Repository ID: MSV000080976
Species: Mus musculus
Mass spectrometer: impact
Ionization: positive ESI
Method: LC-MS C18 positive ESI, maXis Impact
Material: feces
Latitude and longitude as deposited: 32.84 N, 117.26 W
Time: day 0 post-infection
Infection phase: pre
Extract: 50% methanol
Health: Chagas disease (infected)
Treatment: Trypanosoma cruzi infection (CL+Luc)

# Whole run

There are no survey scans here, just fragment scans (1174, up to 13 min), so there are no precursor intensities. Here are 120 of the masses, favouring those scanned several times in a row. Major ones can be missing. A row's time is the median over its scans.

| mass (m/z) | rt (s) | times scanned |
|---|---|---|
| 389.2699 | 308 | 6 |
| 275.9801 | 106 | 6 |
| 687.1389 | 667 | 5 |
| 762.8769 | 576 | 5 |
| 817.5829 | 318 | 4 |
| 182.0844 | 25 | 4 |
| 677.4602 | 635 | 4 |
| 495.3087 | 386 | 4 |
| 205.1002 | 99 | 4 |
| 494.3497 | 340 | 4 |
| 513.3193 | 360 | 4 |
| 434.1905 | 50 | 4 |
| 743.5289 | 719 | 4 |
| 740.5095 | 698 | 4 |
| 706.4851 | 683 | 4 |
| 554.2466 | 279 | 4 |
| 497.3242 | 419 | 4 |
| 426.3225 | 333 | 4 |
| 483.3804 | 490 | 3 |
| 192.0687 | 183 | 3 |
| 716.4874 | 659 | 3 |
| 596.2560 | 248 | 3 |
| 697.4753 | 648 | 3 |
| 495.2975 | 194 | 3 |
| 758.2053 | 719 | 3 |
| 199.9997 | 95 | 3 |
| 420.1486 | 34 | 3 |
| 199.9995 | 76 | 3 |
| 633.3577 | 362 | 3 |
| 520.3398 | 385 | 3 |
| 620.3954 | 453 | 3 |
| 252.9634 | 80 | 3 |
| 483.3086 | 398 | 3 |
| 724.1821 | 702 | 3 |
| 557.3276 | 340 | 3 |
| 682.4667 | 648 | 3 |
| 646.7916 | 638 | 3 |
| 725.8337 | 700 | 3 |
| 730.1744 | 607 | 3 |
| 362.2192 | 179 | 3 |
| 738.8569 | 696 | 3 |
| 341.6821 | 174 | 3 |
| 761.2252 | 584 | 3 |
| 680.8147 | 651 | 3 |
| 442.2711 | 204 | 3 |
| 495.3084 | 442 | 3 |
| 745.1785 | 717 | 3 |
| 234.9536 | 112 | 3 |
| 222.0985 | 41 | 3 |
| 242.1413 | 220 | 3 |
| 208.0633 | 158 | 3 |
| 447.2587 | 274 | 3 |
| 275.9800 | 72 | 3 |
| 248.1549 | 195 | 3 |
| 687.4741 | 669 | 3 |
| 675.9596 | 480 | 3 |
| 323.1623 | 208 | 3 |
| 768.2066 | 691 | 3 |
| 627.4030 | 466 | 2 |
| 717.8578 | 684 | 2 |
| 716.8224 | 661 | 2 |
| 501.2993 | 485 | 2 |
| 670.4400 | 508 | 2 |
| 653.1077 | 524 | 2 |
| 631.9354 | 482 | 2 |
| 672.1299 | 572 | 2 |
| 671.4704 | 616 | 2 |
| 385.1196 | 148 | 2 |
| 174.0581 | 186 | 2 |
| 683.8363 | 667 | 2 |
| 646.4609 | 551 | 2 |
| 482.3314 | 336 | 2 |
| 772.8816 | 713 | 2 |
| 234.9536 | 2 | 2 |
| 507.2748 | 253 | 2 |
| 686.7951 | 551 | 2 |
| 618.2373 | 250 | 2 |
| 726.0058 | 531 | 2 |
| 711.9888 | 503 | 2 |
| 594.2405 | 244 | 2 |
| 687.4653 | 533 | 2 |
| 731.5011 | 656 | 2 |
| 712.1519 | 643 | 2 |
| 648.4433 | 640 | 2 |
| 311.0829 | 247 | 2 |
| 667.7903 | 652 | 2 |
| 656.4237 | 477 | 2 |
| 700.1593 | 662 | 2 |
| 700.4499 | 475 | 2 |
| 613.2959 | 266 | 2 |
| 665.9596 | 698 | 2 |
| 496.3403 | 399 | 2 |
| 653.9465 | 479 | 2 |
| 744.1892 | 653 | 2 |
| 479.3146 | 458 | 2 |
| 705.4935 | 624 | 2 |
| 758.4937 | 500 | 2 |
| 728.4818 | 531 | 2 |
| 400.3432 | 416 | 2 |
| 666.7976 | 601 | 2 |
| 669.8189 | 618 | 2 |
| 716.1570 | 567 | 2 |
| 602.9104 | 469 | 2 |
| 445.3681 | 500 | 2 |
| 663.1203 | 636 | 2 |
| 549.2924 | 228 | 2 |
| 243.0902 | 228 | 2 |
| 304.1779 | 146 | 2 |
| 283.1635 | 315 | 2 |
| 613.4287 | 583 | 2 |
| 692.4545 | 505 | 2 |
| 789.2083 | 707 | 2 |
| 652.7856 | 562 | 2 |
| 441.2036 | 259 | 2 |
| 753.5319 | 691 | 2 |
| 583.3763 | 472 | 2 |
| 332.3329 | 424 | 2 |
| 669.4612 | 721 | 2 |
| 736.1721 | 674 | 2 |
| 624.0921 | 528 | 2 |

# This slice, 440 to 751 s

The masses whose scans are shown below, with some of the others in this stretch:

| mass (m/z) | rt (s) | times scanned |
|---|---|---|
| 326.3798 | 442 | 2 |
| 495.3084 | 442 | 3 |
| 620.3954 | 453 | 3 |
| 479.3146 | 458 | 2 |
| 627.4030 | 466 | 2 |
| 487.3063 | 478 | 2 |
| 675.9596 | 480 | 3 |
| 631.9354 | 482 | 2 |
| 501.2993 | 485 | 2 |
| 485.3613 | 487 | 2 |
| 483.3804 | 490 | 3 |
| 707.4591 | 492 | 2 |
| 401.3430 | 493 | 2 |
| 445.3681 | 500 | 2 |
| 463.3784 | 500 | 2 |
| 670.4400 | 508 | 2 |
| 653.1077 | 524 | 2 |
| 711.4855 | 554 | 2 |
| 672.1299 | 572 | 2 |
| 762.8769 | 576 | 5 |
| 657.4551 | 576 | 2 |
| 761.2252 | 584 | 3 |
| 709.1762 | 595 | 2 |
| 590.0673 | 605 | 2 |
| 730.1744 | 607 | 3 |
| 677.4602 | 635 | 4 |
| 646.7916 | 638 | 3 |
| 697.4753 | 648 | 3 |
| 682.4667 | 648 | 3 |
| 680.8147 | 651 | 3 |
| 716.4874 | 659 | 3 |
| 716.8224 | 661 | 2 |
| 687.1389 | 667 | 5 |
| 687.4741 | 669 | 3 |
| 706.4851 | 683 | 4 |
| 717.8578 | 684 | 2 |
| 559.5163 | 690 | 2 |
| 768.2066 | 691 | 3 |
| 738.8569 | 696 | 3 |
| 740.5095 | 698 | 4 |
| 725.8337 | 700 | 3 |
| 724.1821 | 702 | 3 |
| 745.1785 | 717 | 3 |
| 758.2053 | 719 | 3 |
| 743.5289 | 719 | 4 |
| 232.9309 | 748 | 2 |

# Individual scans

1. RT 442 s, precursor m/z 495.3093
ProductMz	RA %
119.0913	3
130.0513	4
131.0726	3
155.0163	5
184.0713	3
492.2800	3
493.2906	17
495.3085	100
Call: Tentative composition C24H48O8P+. This scan alone may not settle the call.

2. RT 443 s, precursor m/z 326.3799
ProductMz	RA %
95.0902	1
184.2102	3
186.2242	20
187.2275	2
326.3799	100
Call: [M]+ of C22H48N; a weak lead is Didecyl-dimethylammonium, CCCCCCCCCC[N+](C)(C)CCCCCCCCCC or something close to it. Likely class: Organonitrogen compounds. This scan alone may not settle the call.
Assigned peaks:
- 326.3799 C22H48N+ precursor
- 186.2242 C12H28N+ loss of C10H20

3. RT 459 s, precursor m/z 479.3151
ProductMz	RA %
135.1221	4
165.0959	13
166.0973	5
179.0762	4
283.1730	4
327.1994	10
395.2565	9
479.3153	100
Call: Tentative composition C29H44NaO4+. This scan alone may not settle the call.
Assigned peaks:
- 479.3153 C29H44NaO4+ precursor
- 395.2565 C24H36NaO3+ loss of C5H8O
- 327.1994 C21H27O3+ loss of C8H17NaO
- 283.1730 C19H23O2+ loss of C10H21NaO2
Structure candidates for C29H44O4 [M+Na]+, most likely first:
- Callystatin A, CCC(C=CC1CC=CC(=O)O1)=CC(C)CC=CC(C)=CC(C)C(=O)C(C)C(O)C(C)CC, p=0.26
- COc1cc(C)c(OC)c(CC=C(C)CCC=C(C)CCCC(C)C(=O)CC2OC2(C)C)c1, p=0.04
- other, p=0.70

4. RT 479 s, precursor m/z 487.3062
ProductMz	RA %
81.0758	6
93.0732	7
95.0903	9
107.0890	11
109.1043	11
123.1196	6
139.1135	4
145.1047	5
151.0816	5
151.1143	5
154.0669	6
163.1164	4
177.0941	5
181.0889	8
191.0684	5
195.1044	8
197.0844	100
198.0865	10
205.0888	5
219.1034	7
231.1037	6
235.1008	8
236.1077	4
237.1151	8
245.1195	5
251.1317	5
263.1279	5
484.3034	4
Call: Tentative composition C29H43O6+. This scan alone may not settle the call. Much of the strong signal is not assigned to this ion.

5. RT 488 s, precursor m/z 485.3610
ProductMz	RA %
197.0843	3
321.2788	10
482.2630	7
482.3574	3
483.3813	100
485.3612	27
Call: The ion is C29H50NaO4+. This ion alone may not settle the call. Much of the strong signal is not assigned to this ion.

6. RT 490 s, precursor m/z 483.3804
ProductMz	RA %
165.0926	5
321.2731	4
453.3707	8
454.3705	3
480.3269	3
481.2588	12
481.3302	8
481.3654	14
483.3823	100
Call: Tentative composition C30H52NaO3+. This scan alone may not settle the call.

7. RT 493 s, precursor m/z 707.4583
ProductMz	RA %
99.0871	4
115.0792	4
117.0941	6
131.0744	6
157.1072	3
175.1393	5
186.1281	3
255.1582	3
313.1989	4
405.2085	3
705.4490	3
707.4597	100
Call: Tentative composition C34H68NaO13+. This scan alone may not settle the call.

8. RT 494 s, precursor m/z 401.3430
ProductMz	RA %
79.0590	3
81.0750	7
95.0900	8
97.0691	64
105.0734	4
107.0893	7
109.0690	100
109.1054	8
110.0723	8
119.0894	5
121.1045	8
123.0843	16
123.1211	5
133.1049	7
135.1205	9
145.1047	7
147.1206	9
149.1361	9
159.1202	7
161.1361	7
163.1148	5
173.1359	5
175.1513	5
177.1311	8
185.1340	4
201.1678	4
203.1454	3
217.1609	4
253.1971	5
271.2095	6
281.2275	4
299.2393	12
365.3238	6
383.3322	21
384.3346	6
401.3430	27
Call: C27H45O2+; most likely C27H44O2 as [M+H]+. No structure assigned. Much of the strong signal is not assigned to this ion.

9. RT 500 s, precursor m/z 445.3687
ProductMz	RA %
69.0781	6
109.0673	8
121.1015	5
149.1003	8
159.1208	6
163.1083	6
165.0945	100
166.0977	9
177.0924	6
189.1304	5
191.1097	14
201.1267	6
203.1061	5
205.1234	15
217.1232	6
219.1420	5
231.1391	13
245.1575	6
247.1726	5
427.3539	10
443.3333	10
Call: The ion is C29H49O3+. This scan alone may not settle the call. Much of the strong signal is not assigned to this ion.

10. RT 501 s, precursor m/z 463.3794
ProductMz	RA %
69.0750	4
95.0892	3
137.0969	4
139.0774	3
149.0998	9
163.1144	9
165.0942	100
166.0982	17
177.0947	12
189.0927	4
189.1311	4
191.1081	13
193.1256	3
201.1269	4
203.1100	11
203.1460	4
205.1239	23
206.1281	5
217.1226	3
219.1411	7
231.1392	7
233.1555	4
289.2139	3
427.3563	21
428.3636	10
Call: Tentative composition C29H51O4+. This ion alone may not settle the call. Much of the strong signal is not assigned to this ion.

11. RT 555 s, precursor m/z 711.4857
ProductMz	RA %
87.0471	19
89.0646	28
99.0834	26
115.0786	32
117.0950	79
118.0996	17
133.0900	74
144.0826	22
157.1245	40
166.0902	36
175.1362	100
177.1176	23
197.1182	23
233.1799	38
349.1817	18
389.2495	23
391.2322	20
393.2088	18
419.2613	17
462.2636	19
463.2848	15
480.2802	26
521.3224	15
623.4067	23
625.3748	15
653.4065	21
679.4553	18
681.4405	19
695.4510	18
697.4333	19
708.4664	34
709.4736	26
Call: Unassigned.

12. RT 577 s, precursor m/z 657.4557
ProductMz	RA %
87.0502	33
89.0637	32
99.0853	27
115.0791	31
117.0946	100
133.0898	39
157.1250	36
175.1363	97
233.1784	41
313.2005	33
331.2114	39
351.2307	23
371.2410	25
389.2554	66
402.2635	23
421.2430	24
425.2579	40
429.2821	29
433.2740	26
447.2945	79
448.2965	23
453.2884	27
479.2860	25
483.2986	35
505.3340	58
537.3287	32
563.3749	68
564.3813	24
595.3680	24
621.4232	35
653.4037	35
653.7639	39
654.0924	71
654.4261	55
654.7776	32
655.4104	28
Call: Tentative composition C34H66NaO10+. The call may need more than this one scan. Much of the strong signal is not assigned to this ion.

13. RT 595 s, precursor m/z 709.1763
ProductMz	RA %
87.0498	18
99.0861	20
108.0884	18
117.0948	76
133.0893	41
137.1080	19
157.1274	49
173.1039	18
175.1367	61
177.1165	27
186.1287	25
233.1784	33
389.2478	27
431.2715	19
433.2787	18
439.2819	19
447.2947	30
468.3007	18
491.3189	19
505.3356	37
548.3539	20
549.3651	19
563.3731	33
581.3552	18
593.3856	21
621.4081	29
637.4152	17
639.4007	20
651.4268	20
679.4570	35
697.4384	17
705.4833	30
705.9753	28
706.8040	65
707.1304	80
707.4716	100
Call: No annotation.

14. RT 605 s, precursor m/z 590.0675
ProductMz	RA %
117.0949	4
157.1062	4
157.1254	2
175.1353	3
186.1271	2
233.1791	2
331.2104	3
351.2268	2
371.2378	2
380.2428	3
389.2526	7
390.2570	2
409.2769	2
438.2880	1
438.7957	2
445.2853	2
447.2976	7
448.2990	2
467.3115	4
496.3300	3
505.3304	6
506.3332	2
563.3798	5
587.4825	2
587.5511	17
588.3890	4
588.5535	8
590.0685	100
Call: Reads as inorganic or metal-containing ion. This scan alone may not settle the call.

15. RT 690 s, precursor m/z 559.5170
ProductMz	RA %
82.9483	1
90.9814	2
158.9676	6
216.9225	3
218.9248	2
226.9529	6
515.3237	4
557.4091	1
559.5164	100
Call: Reads as inorganic or metal-containing ion.

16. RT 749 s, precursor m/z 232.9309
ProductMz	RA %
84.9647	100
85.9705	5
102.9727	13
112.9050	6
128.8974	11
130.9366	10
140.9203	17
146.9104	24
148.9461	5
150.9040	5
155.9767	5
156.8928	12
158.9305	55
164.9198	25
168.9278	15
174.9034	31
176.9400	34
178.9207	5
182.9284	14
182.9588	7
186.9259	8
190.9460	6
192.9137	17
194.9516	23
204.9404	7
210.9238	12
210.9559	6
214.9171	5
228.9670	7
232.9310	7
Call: Reads as inorganic or metal-containing ion.

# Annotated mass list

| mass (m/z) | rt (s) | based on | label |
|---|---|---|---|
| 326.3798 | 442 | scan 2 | tentatively Didecyl-dimethylammonium or an isomer, C22H48N [M]+, usually a lab contaminant |
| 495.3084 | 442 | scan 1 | tentatively C24H48O8P+ |
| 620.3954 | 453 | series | likely a PEG-type polymer or detergent, in a series 44.026 Da apart in neutral mass |
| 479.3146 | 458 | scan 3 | tentatively C29H44NaO4+ |
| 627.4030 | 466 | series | likely a PEG-type polymer or detergent, in a series 44.026 Da apart in neutral mass |
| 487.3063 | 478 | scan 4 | tentatively C29H43O6+ (the spectrum may be mixed) |
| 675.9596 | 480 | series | likely a PEG-type polymer or detergent, in a series 44.026 Da apart in neutral mass |
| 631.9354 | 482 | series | likely a PEG-type polymer or detergent, in a series 44.026 Da apart in neutral mass |
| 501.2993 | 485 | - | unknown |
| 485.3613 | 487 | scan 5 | probably C29H50NaO4+ (the spectrum may be mixed) |
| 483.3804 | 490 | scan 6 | tentatively C30H52NaO3+ |
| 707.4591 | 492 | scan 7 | tentatively C34H68NaO13+ |
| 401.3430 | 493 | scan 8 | probably C27H44O2 [M+H]+ (the spectrum may be mixed) |
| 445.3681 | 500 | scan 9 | probably C29H49O3+ (the spectrum may be mixed) |
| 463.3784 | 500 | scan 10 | tentatively C29H51O4+ (the spectrum may be mixed) |
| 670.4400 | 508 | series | likely a PEG-type polymer or detergent, in a series 44.026 Da apart in neutral mass |
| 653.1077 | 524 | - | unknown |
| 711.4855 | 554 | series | likely a PEG-type polymer or detergent, in a series 44.026 Da apart in neutral mass |
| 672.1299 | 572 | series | likely a PEG-type polymer or detergent, in a series 44.026 Da apart in neutral mass |
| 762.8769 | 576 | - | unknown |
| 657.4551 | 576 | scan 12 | tentatively C34H66NaO10+ (the spectrum may be mixed), in a PEG-type series, so probably a contaminant |
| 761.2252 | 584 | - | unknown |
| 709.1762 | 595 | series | likely a PEG-type polymer or detergent, in a series 44.026 Da apart in neutral mass |
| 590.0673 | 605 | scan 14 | probably an inorganic or metal-containing ion |
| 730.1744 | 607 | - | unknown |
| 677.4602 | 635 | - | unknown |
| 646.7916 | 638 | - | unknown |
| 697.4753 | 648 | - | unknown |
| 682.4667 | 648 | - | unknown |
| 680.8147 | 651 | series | likely a PEG-type polymer or detergent, in a series 44.026 Da apart in neutral mass |
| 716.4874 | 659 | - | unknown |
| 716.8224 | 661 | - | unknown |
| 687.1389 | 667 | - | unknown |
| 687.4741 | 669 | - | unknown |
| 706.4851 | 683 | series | likely a PEG-type polymer or detergent, in a series 44.026 Da apart in neutral mass |
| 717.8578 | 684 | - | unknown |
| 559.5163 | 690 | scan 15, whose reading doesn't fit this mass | unknown |
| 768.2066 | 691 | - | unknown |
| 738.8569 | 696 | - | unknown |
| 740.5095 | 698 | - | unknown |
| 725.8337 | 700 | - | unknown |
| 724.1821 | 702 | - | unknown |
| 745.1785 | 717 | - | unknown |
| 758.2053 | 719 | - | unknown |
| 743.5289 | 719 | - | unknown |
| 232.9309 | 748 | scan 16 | probably an inorganic or metal-containing ion |